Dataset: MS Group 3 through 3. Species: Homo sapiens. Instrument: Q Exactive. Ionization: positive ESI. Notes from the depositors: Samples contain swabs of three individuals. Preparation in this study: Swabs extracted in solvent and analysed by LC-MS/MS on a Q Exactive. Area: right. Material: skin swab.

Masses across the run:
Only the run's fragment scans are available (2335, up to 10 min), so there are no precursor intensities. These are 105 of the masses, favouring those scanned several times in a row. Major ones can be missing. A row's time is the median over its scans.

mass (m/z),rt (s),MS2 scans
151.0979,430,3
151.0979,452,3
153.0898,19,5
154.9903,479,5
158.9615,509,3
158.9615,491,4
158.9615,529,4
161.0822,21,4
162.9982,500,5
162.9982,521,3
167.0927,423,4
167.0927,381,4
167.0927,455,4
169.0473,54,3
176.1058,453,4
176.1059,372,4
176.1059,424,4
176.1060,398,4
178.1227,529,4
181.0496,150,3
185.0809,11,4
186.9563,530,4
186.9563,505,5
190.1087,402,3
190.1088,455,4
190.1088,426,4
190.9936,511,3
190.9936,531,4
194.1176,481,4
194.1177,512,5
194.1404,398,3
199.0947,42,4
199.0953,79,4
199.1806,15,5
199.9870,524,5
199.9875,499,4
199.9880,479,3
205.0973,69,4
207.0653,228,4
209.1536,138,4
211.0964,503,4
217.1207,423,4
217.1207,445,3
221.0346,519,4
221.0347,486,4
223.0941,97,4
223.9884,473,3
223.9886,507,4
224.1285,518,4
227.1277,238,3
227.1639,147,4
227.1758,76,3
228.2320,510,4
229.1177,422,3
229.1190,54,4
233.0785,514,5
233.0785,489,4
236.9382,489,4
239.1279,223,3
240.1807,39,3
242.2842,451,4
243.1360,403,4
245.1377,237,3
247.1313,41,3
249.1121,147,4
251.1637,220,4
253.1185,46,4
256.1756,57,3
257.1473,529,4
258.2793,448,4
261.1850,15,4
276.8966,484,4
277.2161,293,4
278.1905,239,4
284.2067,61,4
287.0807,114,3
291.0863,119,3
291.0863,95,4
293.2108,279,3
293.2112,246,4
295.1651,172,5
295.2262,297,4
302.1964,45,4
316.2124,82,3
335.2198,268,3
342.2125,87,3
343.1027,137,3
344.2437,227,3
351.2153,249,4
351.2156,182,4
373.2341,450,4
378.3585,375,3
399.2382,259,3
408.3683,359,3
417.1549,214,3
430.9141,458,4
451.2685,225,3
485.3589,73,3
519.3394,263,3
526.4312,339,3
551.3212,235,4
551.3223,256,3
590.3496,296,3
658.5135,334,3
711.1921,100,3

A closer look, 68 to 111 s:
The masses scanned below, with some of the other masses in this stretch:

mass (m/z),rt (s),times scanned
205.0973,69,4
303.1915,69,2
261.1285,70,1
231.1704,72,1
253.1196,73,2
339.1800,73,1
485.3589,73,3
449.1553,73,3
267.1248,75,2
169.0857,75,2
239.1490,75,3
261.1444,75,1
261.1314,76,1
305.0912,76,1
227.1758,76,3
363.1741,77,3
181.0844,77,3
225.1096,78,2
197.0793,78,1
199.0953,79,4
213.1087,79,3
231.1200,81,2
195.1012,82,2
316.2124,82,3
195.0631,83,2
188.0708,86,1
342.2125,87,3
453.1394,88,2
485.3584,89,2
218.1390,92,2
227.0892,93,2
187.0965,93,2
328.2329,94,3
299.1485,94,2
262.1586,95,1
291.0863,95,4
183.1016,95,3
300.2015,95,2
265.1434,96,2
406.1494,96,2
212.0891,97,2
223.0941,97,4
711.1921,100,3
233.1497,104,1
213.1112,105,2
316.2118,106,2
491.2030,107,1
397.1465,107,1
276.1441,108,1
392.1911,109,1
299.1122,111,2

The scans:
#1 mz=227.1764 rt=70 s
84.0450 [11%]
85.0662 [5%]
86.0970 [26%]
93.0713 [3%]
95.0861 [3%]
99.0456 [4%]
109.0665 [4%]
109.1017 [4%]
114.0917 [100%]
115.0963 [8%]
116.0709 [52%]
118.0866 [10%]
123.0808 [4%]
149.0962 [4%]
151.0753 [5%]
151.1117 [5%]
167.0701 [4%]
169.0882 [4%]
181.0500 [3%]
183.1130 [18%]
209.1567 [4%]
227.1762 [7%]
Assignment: Ion formula C12H23N2O2+; adduct and structure open.
Fragment ions: 227.1762 = C12H23N2O2+ (precursor); 183.1130 = C9H15N2O2+ (loss of C3H8); 151.1117 = C10H15O+ (loss of C2H8N2O); 149.0962 = C10H13O+; 118.0866 = C5H12NO2+; 116.0709 = C5H10NO2+; 114.0917 = C6H12NO+; 86.0970 = C5H12N+; 84.0450 = C4H6NO+

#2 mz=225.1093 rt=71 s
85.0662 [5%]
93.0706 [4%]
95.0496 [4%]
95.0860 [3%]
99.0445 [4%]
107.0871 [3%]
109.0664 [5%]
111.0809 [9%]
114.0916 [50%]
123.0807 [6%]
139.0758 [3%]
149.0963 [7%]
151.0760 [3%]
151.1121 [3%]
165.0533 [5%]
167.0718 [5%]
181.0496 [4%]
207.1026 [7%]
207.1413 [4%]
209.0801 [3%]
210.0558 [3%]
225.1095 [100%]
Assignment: Ion formula probably C10H18NaO4+. This scan alone may not settle the call.

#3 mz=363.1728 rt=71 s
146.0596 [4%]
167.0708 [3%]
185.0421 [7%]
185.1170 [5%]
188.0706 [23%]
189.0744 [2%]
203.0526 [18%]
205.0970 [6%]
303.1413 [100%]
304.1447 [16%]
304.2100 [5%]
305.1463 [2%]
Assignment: Formula candidates: C19H27N2O3S+, score 0.11.

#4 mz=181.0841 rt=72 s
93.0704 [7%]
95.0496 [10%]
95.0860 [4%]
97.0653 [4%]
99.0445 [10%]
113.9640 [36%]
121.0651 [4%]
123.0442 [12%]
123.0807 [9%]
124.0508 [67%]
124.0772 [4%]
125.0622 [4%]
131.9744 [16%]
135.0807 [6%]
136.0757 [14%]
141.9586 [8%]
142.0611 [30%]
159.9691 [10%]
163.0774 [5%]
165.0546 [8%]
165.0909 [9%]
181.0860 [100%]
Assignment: Fragments with one fitting formula: 142.0611 C5H8N3O2+, 124.0508 C5H6N3O+, 123.0442 C7H7O2+, 99.0445 C5H7O2+, 97.0653 C6H9O+, 95.0860 C7H11+.

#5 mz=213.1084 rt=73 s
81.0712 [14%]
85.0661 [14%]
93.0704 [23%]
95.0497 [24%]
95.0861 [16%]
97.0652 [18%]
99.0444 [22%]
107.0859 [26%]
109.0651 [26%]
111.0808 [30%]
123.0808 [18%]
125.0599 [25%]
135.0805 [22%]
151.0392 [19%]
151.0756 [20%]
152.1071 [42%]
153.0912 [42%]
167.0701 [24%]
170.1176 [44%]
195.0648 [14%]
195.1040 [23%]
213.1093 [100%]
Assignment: Unknown.

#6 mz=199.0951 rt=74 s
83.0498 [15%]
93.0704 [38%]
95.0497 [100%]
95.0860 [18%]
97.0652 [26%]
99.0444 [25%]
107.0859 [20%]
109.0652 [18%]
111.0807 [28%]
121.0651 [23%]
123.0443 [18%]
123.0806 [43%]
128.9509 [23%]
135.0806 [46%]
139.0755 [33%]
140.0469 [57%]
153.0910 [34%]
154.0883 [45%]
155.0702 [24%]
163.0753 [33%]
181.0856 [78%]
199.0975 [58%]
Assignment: Ion C10H15O4+, likely [M+H]+ of C10H14O4; structure open.
Fragment ions: 199.0975 = C10H15O4+ (precursor); 181.0856 = C10H13O3+ (loss of H2O); 163.0753 = C10H11O2+ (loss of 2 H2O); 155.0702 = C8H11O3+ (loss of C2H4O); 153.0910 = C9H13O2+ (loss of CH2O2); 140.0469 = C7H8O3+•; 139.0755 = C8H11O2+ (loss of C2H4O2); 135.0806 = C9H11O+ (loss of CH2O2 + H2O); 123.0443 = C7H7O2+ (loss of C3H8O2); 121.0651 = C8H9O+ (loss of C2H6O3); 111.0807 = C7H11O+ (loss of C3H4O3); 109.0652 = C7H9O+ (loss of C3H6O3); 107.0859 = C8H11+ (loss of C2H4O4); 99.0444 = C5H7O2+; 97.0652 = C6H9O+; 95.0860 = C7H11+; 95.0497 = C6H7O+; 93.0704 = C7H9+; 83.0498 = C5H7O+

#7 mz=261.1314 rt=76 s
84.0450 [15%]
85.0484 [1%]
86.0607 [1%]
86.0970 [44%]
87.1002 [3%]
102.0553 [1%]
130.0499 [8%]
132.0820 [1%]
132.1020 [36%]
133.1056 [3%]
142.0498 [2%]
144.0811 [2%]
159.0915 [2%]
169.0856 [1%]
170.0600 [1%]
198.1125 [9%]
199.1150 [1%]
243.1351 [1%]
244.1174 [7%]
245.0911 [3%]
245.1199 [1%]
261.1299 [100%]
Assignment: Fragments with one fitting formula: 86.0970 C5H12N+, 84.0450 C4H6NO+. Commonly read as 86.0970 (leucine or isoleucine immonium), 84.0450 (glutamate or glutamine fragment), though other structures fit.

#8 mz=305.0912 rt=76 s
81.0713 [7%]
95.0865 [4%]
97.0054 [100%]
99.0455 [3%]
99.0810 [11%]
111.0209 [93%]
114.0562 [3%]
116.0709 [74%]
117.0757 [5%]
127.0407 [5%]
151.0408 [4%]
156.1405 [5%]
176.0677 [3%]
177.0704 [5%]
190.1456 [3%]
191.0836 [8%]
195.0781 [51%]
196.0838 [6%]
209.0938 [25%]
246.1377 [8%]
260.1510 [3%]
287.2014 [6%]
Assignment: Ion formula probably C9H23O7P2+. Likely class: Organic phosphonic acids and derivatives.
Fragment ions: 209.0938 = C8H18O4P+ (loss of CH5O3P); 195.0781 = C7H16O4P+; 191.0836 = C8H16O3P+; 111.0209 = C2H8O3P+; 99.0810 = C6H11O+; 97.0054 = CH6O3P+; 95.0865 = C7H11+

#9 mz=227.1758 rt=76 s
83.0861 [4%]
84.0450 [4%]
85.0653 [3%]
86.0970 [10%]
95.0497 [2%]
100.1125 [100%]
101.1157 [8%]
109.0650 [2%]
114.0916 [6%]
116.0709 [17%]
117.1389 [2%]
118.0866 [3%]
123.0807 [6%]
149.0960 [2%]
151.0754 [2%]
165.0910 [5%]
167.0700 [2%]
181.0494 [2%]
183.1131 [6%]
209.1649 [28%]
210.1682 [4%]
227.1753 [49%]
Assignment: Ion formula C12H23N2O2+; adduct and structure open.
Fragment ions: 227.1753 = C12H23N2O2+ (precursor); 209.1649 = C12H21N2O+ (loss of H2O); 183.1131 = C9H15N2O2+ (loss of C3H8); 116.0709 = C5H10NO2+; 114.0916 = C6H12NO+; 100.1125 = C6H14N+; 86.0970 = C5H12N+; 83.0861 = C6H11+

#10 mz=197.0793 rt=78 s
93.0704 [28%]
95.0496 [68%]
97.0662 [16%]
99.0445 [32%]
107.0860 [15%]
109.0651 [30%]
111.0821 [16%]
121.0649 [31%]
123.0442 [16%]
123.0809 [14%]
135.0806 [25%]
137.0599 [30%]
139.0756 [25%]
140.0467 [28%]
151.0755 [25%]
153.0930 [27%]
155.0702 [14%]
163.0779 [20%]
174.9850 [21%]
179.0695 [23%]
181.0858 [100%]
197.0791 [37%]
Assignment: Ion formula probably C8H14NaO4+. This spectrum alone may not be enough to confirm it.
Fragment ions: 197.0791 = C8H14NaO4+ (precursor); 155.0702 = C8H11O3+; 139.0756 = C8H11O2+; 137.0599 = C8H9O2+; 123.0442 = C7H7O2+; 121.0649 = C8H9O+; 109.0651 = C7H9O+; 99.0445 = C5H7O2+ (loss of C3H7NaO2); 95.0496 = C6H7O+; 93.0704 = C7H9+

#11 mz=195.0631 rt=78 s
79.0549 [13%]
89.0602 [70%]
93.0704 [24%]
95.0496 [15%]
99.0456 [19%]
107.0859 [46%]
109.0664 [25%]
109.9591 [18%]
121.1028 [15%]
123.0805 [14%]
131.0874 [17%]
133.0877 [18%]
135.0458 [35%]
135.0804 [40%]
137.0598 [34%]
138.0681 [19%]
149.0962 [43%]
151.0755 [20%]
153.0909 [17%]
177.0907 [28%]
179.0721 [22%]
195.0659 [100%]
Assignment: Fragments with one fitting formula: 95.0496 C6H7O+, 93.0704 C7H9+, 89.0602 C4H9O2+, 79.0549 C6H7+. Commonly read as 89.0602 (polyethylene glycol unit), though other structures fit.

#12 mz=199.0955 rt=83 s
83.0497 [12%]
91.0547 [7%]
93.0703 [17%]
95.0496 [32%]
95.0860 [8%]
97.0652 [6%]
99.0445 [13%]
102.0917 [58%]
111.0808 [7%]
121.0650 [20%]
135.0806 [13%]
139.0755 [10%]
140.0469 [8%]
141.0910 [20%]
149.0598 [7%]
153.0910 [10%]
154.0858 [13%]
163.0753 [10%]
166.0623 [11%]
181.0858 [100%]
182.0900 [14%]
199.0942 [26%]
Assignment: Ion C10H15O4+, likely [M+H]+ of C10H14O4; structure open.
Fragment ions: 181.0858 = C10H13O3+ (loss of H2O); 166.0623 = C9H10O3+•; 163.0753 = C10H11O2+ (loss of 2 H2O); 153.0910 = C9H13O2+ (loss of CH2O2); 149.0598 = C9H9O2+; 141.0910 = C8H13O2+ (loss of C2H2O2); 139.0755 = C8H11O2+ (loss of C2H4O2); 135.0806 = C9H11O+ (loss of CH2O2 + H2O); 121.0650 = C8H9O+ (loss of C2H6O3); 111.0808 = C7H11O+ (loss of C3H4O3); 99.0445 = C5H7O2+; 97.0652 = C6H9O+; 95.0860 = C7H11+; 95.0496 = C6H7O+; 93.0703 = C7H9+; 91.0547 = C7H7+; 83.0497 = C5H7O+

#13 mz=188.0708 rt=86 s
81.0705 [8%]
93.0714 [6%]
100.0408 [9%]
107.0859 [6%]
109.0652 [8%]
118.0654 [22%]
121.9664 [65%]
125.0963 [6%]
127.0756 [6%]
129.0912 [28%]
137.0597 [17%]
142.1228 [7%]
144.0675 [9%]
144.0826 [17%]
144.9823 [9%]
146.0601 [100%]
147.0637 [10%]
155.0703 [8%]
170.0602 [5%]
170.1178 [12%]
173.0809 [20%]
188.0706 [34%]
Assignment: Ion formula C11H10NO2+; adduct and structure open.

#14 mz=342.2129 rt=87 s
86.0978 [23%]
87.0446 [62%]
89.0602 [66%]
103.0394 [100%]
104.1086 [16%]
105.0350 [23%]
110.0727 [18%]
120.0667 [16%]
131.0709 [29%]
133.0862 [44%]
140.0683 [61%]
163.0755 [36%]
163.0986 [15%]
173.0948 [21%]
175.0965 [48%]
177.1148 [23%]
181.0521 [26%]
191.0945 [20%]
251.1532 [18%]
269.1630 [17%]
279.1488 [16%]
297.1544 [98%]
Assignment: Ion formula C14H32NO8+; adduct and structure open.
Fragment ions: 297.1544 = C12H25O8+ (loss of C2H7N); 269.1630 = C14H23NO4+•; 251.1532 = C14H21NO3+•; 177.1148 = C11H15NO+•; 175.0965 = C8H15O4+; 163.0986 = C10H13NO+•; 163.0755 = C10H11O2+; 133.0862 = C6H13O3+; 131.0709 = C6H11O3+; 103.0394 = C4H7O3+; 89.0602 = C4H9O2+; 87.0446 = C4H7O2+

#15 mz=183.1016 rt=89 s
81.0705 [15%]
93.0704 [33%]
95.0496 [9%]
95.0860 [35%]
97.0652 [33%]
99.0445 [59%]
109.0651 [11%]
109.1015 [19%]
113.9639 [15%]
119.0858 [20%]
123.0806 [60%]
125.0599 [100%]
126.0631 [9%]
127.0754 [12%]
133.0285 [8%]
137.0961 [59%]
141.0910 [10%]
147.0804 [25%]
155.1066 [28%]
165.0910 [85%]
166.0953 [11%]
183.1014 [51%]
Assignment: Ion formula C10H15O3+; adduct and structure open.
Fragment ions: 183.1014 = C10H15O3+ (precursor); 165.0910 = C10H13O2+ (loss of H2O); 155.1066 = C9H15O2+ (loss of CO); 147.0804 = C10H11O+ (loss of 2 H2O); 141.0910 = C8H13O2+ (loss of C2H2O); 137.0961 = C9H13O+ (loss of CH2O2); 127.0754 = C7H11O2+ (loss of C3H4O); 125.0599 = C7H9O2+ (loss of C3H6O); 119.0858 = C9H11+ (loss of CH2O2 + H2O); 109.1015 = C8H13+ (loss of C2H2O3); 109.0651 = C7H9O+ (loss of C3H6O2); 99.0445 = C5H7O2+ (loss of C5H8O); 97.0652 = C6H9O+ (loss of C4H6O2); 95.0860 = C7H11+ (loss of C3H4O3); 95.0496 = C6H7O+ (loss of C4H8O2); 93.0704 = C7H9+ (loss of C3H6O3); 81.0705 = C6H9+

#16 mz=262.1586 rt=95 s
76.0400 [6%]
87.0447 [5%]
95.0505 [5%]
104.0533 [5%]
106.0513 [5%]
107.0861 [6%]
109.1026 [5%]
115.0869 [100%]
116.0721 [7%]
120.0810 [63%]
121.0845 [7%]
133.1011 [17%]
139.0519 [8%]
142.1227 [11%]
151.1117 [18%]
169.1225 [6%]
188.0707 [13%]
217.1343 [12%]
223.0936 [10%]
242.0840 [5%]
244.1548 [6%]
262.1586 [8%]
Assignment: Fragments with one fitting formula: 133.1011 C10H13+, 120.0810 C8H10N+, 115.0869 C5H11N2O+, 107.0861 C8H11+, 87.0447 C4H7O2+, 76.0400 C2H6NO2+. Commonly read as 120.0810 (phenylalanine immonium), though other structures fit. Formula candidates: C11H24N3O2S+, score 0.14.

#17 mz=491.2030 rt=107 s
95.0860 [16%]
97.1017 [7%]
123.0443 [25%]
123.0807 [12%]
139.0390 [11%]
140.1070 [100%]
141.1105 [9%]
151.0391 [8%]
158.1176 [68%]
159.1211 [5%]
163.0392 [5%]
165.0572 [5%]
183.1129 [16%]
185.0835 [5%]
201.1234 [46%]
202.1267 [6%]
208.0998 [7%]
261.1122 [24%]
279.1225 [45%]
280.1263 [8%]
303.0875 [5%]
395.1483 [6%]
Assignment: Ion C24H31N2O9+, likely [M+H]+ of C24H30N2O9; structure open.
Fragment ions: 395.1483 = C23H23O6+; 303.0875 = C16H15O6+; 279.1225 = C15H19O5+; 261.1122 = C15H17O4+; 201.1234 = C9H17N2O3+; 183.1129 = C9H15N2O2+; 163.0392 = C9H7O3+; 158.1176 = C8H16NO2+; 151.0391 = C8H7O3+; 140.1070 = C8H14NO+; 139.0390 = C7H7O3+; 123.0443 = C7H7O2+; 97.1017 = C7H13+; 95.0860 = C7H11+

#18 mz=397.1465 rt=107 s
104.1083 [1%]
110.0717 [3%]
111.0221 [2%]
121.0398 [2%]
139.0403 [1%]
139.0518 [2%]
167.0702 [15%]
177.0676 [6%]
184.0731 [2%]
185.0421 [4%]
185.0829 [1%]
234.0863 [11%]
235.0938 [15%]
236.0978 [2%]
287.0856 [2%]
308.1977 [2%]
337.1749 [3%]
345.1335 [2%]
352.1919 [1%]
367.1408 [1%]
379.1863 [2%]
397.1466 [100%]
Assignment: Ion C17H26NaO9+, likely [M+Na]+ of C17H26O9; structure open. This scan alone may not settle the call.
Candidates for C17H26O9 [M+Na]+, with the chance of each: Dihydrosyringin, COc1cc(CCCO)cc(OC)c1OC1OC(CO)C(O)C(O)C1O: 0.18; other: 0.82
Fragment ions: 397.1466 = C17H26NaO9+ (precursor); 235.0938 = C11H16NaO4+; 234.0863 = C11H15NaO4+•; 185.0421 = C6H10NaO5+; 167.0702 = C9H11O3+

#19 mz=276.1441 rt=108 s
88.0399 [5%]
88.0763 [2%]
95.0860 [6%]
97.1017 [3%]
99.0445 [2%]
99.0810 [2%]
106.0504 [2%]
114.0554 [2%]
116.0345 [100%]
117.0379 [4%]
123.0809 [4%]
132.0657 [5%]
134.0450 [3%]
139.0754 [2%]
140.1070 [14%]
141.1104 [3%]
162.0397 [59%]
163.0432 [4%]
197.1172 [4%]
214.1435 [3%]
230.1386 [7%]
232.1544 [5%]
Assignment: Ion formula probably C12H22NO6+.
Fragment ions: 232.1544 = C11H22NO4+ (loss of CO2); 230.1386 = C11H20NO4+ (loss of CH2O2); 197.1172 = C11H17O3+ (loss of CH5NO3); 162.0397 = C5H8NO5+; 140.1070 = C8H14NO+; 132.0657 = C5H10NO3+; 116.0345 = C4H6NO3+; 95.0860 = C7H11+; 88.0399 = C3H6NO2+

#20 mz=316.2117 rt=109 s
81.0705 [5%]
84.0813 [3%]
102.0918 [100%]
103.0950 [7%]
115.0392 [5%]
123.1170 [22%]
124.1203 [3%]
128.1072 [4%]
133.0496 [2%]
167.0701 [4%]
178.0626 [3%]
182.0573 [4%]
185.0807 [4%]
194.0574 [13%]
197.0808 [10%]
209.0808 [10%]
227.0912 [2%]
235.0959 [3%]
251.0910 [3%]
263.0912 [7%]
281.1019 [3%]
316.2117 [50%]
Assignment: Ion C16H30NO5+, likely [M+H]+ of C16H29NO5; structure open. This scan alone may not settle the call.
Candidates for C16H29NO5 [M+H]+, with the chance of each: COC(=O)CCC(=O)OCCN1C(C)(C)CC(O)CC1(C)C: 0.09; CC1(C)CC(OC(=O)CCCC(=O)O)CC(C)(C)N1CCO (in silico): 0.03; other: 0.88
Fragment ions: 316.2117 = C16H30NO5+ (precursor); 185.0807 = C9H13O4+; 123.1170 = C9H15+; 115.0392 = C5H7O3+; 102.0918 = C5H12NO+; 81.0705 = C6H9+

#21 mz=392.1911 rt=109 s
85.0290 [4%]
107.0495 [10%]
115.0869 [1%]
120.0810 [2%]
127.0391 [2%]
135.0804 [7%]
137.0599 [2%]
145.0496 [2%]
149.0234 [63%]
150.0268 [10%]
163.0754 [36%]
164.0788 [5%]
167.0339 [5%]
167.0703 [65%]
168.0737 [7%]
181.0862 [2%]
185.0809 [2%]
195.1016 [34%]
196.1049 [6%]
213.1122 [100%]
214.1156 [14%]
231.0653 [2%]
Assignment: Comes out with scan 18, and the two masses fit one molecule, C17H26O9, as [M+Na]+ there and [M+NH4]+ here. [M+NH4]+ of C17H26O9; a weak lead is Dihydrosyringin, COc1cc(CCCO)cc(OC)c1OC1OC(CO)C(O)C(O)C1O or something close to it. Likely class: Organooxygen compounds.
Fragment ions: 213.1122 = C11H17O4+; 195.1016 = C11H15O3+; 167.0703 = C9H11O3+; 167.0339 = C8H7O4+; 163.0754 = C10H11O2+; 149.0234 = C8H5O3+; 135.0804 = C9H11O+; 107.0495 = C7H7O+

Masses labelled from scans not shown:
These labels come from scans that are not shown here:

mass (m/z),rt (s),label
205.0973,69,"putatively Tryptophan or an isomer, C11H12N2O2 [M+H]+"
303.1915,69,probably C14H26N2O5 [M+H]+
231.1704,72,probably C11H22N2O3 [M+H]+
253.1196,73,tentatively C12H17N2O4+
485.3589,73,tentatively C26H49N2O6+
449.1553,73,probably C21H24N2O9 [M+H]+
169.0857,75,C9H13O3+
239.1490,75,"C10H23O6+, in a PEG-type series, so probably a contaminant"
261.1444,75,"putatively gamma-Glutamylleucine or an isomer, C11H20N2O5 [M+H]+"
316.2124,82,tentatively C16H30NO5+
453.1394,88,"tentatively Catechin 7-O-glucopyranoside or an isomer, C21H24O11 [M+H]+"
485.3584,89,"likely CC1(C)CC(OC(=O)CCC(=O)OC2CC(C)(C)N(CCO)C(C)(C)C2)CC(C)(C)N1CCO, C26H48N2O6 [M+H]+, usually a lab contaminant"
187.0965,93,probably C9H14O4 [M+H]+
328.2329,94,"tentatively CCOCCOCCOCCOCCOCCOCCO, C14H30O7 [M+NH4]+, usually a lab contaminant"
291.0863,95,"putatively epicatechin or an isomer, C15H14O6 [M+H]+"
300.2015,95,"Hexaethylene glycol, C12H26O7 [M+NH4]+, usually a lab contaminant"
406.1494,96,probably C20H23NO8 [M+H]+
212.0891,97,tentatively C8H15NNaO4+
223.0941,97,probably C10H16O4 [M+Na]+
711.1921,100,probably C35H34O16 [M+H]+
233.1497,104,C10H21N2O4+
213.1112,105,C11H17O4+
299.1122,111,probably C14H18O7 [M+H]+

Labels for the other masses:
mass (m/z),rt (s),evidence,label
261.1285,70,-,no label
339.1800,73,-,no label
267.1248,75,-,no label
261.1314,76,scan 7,no label
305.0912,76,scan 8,tentatively C9H23O7P2+
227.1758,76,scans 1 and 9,C12H23N2O2+
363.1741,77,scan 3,no label
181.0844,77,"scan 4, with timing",probably [M+H-H2O]+ of the molecule that gives 199.0953 (C10H14O4)
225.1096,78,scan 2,tentatively C10H18NaO4+
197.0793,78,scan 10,tentatively C8H14NaO4+
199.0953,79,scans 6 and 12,probably C10H14O4 [M+H]+
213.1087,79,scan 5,no label
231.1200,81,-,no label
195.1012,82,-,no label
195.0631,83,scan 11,no label
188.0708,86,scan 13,probably C11H10NO2+
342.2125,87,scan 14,C14H32NO8+
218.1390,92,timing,probably [M+NH4]+ of the molecule that gives 223.0941 (C10H16O4)
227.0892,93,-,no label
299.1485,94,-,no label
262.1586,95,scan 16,no label
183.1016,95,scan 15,C10H15O3+
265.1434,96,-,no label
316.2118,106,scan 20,probably C16H29NO5 [M+H]+
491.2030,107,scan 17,probably C24H30N2O9 [M+H]+
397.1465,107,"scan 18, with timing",probably [M+Na]+ of the molecule that gives 392.1911 (tentatively Dihydrosyringin or an isomer)
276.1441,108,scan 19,tentatively C12H22NO6+
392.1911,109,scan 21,"tentatively Dihydrosyringin or an isomer, C17H26O9 [M+NH4]+"

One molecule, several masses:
- At 79 s, 2 masses probably come from one molecule, C10H14O4: 199.0953 [M+H]+ and 181.0844 [M+H-H2O]+.
- At 97 s, 2 masses probably come from one molecule, C10H16O4: 223.0941 [M+Na]+ and 218.1390 [M+NH4]+.
- At 109 s, 2 masses probably come from one molecule, tentatively Dihydrosyringin or an isomer (C17H26O9): 392.1911 [M+NH4]+ and 397.1465 [M+Na]+.